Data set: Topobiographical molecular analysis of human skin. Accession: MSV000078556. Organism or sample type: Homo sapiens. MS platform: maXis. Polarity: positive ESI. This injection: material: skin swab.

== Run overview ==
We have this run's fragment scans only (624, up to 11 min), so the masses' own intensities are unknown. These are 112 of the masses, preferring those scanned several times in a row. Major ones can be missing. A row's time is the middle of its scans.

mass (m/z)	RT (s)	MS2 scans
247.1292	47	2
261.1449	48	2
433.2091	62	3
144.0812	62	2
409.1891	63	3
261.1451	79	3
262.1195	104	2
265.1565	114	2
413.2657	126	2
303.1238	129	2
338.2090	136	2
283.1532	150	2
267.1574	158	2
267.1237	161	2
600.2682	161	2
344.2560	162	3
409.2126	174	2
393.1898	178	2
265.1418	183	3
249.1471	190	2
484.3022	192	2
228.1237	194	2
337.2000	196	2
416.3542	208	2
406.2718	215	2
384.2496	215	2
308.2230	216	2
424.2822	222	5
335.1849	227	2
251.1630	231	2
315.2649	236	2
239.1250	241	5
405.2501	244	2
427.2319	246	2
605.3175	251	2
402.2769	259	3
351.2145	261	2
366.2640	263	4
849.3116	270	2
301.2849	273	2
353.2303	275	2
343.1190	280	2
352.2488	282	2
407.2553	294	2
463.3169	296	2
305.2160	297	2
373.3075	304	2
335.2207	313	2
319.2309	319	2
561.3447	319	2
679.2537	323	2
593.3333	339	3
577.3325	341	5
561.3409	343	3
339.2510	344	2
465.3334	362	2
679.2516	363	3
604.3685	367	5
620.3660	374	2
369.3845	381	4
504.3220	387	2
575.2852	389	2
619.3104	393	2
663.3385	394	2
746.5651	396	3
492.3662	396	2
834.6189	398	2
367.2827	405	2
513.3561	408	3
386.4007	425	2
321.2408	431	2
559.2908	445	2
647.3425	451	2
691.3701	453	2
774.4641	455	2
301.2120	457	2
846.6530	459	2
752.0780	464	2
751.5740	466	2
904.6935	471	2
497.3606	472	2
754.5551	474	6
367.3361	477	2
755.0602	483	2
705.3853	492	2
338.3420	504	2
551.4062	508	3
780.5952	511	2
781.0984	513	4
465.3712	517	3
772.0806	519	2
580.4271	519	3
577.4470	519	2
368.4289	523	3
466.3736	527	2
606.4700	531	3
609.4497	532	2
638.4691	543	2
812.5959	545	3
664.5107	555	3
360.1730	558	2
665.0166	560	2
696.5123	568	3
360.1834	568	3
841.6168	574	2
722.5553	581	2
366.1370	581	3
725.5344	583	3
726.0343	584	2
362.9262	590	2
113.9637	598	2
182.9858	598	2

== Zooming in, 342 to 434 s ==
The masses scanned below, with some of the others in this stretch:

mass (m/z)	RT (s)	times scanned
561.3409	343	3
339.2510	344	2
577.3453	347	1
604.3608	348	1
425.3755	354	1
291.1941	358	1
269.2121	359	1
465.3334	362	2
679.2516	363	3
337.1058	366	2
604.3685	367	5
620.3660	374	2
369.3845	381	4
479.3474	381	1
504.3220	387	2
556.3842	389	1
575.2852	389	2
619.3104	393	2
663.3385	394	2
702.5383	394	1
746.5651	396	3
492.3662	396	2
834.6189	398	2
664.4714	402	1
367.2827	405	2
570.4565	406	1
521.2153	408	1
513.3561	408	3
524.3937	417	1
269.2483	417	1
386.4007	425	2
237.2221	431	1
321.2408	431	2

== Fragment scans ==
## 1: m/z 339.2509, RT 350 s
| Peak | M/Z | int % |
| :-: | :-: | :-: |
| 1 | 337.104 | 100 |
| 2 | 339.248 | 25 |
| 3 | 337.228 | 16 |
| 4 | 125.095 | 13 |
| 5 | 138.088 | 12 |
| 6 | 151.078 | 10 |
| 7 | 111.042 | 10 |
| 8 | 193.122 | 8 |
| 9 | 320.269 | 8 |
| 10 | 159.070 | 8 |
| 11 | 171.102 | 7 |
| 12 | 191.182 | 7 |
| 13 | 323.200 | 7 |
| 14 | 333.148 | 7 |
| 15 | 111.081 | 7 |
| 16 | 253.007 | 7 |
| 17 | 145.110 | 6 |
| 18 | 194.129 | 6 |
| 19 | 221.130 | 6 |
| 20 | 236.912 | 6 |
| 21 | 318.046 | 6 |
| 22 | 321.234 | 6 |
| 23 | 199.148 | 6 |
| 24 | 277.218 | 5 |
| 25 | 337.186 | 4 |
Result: Ion formula probably C18H36NaO4+. Another ion of the same compound would help confirm this. Some main peaks are unassigned, so the spectrum may be mixed.

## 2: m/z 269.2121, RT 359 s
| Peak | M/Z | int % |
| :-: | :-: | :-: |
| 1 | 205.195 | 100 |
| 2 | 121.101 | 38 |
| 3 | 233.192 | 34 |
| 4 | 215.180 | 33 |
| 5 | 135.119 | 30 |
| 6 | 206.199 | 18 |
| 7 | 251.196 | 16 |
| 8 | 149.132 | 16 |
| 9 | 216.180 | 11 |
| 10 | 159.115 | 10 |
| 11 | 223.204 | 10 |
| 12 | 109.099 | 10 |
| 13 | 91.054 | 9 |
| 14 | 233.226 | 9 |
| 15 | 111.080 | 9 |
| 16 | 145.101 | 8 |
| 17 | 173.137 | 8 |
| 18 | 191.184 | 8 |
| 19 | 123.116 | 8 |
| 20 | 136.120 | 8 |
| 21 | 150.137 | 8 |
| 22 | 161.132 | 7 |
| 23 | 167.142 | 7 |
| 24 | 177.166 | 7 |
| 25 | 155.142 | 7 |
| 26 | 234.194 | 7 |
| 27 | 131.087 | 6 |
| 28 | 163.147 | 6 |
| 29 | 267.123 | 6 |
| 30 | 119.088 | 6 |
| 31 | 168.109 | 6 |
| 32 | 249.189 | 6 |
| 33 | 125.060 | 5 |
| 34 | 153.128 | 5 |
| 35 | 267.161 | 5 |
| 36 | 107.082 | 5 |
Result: Ion formula C16H29O3+; adduct and structure open. (p = 0.98).
Annotated peaks:
91.054: C7H7+
109.099: C8H13+
111.080: C7H11O+
121.101: C9H13+
123.116: C9H15+
125.060: C7H9O2+
145.101: C11H13+
149.132: C11H17+
153.128: C10H17O+
155.142: C10H19O+
163.147: C12H19+
167.142: C11H19O+
205.195: C15H25+ loss of CH2O2 + H2O
215.180: C16H23+ loss of 3 H2O
223.204: C15H27O+ loss of CH2O2
251.196: C16H27O2+ loss of H2O

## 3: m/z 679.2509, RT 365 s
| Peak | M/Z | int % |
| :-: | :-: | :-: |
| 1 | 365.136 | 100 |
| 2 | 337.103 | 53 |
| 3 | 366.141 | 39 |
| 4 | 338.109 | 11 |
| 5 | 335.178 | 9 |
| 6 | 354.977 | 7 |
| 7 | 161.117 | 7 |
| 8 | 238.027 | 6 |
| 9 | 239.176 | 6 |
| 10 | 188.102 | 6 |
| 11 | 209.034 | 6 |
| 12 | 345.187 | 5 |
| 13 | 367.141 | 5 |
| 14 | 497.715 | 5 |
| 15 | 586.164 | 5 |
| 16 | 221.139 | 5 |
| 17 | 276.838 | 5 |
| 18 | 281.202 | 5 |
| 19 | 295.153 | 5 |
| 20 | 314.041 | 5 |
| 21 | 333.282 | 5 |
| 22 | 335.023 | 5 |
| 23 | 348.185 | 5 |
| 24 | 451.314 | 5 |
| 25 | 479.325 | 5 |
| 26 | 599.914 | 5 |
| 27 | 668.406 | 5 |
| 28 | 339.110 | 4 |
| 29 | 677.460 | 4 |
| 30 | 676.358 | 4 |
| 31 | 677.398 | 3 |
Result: Ion formula probably C35H35N8O5S+. This scan alone may not settle the call. (p = 0.62).
Annotated peaks:
161.117: C8H17O3+
188.102: C7H14N3O3+
586.164: C32H24N7O3S+
Ranked candidates for C35H34N8O5S [M+H]+:
[C-]#[N+]C(=Cc1cc2c(s1)-c1ccc(N(C)CCOC(=O)NCc3ccc(COc4nc(N)nc5nc[nH]c45)cc3)cc1C2(C)C)C(=O)OC 0.18
COC(=O)C(C#N)=Cc1cc2c(s1)-c1ccc(N(C)CCOC(=O)NCc3ccc(COc4nc(N)nc5nc[nH]c45)cc3)cc1C2(C)C 0.09
something else 0.73

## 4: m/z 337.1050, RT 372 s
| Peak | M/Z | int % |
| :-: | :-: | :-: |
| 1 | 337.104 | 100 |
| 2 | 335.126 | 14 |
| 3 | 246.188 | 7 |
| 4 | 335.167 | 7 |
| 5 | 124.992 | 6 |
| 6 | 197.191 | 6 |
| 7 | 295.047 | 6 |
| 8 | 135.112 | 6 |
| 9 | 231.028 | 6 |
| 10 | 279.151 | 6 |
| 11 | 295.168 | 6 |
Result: Ion formula C18H18NaO5+; adduct and structure open. Another ion of the same compound would help confirm this.

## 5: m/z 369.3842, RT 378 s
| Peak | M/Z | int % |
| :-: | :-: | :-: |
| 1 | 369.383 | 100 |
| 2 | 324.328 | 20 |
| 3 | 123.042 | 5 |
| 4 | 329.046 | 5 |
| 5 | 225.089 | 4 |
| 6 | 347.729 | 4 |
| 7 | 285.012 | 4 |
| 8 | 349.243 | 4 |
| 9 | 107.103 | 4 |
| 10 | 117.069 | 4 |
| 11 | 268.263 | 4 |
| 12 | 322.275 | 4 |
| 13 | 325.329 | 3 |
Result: Ion formula probably C23H49N2O+.

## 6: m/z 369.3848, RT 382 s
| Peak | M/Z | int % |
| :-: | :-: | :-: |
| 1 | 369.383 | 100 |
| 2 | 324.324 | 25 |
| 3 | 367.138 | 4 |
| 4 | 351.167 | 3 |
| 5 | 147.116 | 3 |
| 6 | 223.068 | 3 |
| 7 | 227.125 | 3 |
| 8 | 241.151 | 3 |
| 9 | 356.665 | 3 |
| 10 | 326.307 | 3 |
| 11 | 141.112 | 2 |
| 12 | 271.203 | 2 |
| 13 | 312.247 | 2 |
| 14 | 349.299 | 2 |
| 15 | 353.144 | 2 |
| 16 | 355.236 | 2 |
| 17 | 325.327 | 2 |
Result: Ion formula probably C23H49N2O+. (p = 0.63).
Annotated peaks:
147.116: C11H15+
324.324: C21H42NO+ loss of C2H7N
369.383: C23H49N2O+ precursor

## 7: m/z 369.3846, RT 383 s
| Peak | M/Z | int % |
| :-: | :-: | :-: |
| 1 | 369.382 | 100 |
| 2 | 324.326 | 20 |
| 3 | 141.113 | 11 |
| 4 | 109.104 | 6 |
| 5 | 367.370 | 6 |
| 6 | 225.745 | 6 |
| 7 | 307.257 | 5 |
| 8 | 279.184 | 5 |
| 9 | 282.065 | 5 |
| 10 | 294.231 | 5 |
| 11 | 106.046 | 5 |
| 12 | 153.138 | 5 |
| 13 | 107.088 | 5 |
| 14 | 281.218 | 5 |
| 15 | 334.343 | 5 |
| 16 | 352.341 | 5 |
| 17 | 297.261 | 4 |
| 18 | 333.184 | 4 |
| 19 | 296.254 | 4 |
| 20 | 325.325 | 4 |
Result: Ion formula C23H49N2O+; adduct and structure open. This scan alone may not settle the call.

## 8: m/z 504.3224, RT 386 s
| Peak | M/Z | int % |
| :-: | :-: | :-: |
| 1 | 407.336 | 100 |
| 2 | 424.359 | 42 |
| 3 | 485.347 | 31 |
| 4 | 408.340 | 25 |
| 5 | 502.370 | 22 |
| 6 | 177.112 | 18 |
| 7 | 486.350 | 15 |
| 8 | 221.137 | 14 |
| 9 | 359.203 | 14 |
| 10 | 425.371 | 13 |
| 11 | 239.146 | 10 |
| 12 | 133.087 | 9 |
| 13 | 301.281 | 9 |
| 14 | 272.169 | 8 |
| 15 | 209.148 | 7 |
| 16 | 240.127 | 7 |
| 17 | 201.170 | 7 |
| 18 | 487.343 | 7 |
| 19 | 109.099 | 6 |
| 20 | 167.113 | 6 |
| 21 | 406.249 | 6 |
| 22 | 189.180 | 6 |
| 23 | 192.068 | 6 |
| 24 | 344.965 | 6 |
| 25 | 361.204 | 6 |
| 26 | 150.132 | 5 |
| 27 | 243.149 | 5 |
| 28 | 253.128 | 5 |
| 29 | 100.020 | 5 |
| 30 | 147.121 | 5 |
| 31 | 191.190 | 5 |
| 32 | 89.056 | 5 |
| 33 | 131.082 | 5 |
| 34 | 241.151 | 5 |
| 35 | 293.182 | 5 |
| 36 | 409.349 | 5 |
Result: Ion formula probably C22H50NO9S+. This scan alone may not settle the call. Some main peaks are unassigned, so the spectrum may be mixed.

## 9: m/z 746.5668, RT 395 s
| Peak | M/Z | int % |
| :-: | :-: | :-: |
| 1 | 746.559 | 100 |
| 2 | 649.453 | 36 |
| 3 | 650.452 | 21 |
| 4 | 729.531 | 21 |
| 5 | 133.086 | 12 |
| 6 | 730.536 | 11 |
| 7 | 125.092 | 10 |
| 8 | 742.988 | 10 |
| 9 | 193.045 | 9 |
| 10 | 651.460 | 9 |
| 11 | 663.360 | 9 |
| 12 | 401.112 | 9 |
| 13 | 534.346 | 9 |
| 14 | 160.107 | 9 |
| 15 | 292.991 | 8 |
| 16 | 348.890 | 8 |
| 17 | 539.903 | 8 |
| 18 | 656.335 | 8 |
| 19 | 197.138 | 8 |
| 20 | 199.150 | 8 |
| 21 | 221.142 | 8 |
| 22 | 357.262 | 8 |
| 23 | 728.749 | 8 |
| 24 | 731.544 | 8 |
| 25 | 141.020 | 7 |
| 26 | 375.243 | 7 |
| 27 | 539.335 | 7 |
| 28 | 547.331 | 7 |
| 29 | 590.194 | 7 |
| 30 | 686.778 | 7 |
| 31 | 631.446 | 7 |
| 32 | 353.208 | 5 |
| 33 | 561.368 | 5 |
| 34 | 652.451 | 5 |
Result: Ion formula probably C37H80NO13+. This scan alone may not settle the call.

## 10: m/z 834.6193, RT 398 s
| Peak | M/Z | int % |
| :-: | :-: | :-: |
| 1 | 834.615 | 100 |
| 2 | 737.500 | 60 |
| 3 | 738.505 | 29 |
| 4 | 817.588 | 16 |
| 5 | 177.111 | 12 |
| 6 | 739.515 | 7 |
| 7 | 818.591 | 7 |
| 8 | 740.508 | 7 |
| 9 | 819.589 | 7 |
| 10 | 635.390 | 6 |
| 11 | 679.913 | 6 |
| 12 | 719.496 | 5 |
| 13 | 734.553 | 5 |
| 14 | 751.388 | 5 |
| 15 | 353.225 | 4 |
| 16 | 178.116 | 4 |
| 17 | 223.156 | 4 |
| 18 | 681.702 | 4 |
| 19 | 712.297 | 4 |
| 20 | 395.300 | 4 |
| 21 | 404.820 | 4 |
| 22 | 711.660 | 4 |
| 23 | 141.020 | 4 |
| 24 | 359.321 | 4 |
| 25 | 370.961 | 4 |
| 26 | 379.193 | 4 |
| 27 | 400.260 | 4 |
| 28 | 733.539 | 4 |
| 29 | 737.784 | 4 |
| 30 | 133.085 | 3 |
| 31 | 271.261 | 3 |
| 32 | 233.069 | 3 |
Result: Ion formula probably C41H88NO15+. This scan alone may not settle the call.

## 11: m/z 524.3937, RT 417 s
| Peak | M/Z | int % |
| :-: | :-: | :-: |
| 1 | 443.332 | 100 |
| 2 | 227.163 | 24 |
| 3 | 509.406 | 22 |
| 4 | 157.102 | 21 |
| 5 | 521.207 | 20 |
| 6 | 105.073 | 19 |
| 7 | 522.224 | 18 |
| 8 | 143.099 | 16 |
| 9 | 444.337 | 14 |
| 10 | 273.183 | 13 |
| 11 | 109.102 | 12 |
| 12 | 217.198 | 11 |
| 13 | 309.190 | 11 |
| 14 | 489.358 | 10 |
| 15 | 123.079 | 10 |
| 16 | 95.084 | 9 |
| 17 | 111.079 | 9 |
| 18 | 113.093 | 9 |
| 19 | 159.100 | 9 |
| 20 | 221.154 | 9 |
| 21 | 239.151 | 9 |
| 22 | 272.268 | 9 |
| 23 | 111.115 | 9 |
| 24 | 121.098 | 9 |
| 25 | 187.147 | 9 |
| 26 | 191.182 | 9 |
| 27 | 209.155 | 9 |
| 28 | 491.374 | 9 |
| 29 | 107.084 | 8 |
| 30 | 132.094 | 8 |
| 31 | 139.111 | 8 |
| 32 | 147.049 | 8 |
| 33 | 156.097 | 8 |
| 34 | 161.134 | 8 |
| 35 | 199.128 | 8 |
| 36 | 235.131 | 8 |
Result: Ion formula probably C30H54NO6+. (p = 0.60).
Annotated peaks:
95.084: C7H11+
107.084: C8H11+
109.102: C8H13+
111.079: C7H11O+
111.115: C8H15+
123.079: C8H11O+
139.111: C9H15O+
157.102: C12H13+
159.100: C8H15O3+
187.147: C14H19+
209.155: C13H21O2+
221.154: C14H21O2+
227.163: C13H23O3+
235.131: C14H19O3+
273.183: C18H25O2+
443.332: C25H47O6+ loss of C5H7N
489.358: C30H49O5+ loss of H2O + NH3

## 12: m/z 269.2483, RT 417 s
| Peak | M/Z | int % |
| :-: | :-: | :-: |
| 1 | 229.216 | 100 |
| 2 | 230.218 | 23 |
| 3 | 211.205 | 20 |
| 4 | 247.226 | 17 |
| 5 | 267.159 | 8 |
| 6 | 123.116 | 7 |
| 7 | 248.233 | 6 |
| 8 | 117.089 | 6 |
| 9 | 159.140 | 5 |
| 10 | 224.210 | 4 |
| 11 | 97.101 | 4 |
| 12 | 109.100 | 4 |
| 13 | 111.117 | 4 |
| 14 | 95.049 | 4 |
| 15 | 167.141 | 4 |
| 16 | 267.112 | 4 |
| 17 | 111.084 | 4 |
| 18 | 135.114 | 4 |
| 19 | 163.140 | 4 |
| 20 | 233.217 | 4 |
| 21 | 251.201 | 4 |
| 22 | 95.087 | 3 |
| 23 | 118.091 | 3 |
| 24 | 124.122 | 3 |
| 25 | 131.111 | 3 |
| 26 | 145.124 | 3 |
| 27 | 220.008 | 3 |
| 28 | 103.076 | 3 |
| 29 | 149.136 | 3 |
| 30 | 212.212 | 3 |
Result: Ion formula C17H33O2+; adduct and structure open. (p = 0.99). Class: Fatty Acyls.
Annotated peaks:
97.101: C7H13+
109.100: C8H13+
111.117: C8H15+
117.089: C6H13O2+
123.116: C9H15+
211.205: C14H27O+ loss of C3H6O
229.216: C14H29O2+ loss of C3H4

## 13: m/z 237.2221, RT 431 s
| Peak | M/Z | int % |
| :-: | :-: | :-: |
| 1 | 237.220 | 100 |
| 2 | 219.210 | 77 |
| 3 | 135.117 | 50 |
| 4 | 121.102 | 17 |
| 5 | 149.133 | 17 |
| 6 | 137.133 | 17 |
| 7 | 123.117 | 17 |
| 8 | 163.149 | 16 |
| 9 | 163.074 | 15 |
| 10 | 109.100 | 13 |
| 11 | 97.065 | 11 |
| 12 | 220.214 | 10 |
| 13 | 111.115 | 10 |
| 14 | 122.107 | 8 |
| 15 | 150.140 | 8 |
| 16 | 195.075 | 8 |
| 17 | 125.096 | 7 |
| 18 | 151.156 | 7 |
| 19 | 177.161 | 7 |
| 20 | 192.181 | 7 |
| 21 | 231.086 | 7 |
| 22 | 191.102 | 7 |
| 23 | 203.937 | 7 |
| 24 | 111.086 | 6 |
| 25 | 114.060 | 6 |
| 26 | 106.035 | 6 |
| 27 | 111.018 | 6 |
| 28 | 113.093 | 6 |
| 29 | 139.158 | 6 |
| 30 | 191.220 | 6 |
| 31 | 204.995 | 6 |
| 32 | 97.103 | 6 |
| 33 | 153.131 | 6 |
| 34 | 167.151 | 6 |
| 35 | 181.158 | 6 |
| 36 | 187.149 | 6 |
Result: Ion formula C16H29O+; adduct and structure open. (p = 1.00).
Annotated peaks:
97.065: C6H9O+
109.100: C8H13+
111.115: C8H15+
121.102: C9H13+
123.117: C9H15+
125.096: C8H13O+
135.117: C10H15+
137.133: C10H17+
149.133: C11H17+ loss of C5H12O
177.161: C13H21+ loss of C3H8O
181.158: C12H21O+ loss of C4H8
219.210: C16H27+ loss of H2O
237.220: C16H29O+ precursor

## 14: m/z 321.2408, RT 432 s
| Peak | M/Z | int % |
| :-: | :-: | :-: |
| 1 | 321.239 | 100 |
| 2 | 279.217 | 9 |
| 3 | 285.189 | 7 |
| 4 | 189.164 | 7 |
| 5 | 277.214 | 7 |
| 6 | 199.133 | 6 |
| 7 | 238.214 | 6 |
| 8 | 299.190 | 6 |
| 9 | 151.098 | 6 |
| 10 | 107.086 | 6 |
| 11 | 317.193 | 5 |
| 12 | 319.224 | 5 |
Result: Ion formula probably C18H34NaO3+. Another ion of the same compound would help confirm this.

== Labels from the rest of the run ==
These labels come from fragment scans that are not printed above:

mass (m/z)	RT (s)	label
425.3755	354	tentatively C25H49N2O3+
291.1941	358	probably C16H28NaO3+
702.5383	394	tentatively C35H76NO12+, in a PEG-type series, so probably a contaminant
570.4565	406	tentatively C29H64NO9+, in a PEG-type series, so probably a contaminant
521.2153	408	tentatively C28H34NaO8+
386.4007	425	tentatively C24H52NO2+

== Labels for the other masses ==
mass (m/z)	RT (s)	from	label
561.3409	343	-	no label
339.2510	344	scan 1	tentatively C18H36NaO4+ (the spectrum may be mixed)
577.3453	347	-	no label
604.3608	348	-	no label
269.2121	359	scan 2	C16H29O3+
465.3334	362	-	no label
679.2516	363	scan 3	tentatively C35H35N8O5S+
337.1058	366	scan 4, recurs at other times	probably C18H18NaO5+ (perhaps background, or a peak's tail)
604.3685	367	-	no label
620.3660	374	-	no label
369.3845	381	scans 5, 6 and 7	tentatively C23H49N2O+
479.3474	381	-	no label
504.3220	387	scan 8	tentatively C22H50NO9S+ (the spectrum may be mixed)
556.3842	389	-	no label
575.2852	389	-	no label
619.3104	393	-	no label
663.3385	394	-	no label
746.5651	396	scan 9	tentatively C37H80NO13+, in a PEG-type series, so probably a contaminant
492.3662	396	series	likely an ethoxylated polymer, one of a series 44.026 Da apart in neutral mass
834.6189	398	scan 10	tentatively C41H88NO15+, in a PEG-type series, so probably a contaminant
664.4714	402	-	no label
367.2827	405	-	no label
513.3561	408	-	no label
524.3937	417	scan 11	tentatively C30H54NO6+
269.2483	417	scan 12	C17H33O2+
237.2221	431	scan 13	C16H29O+
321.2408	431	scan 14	tentatively C18H34NaO3+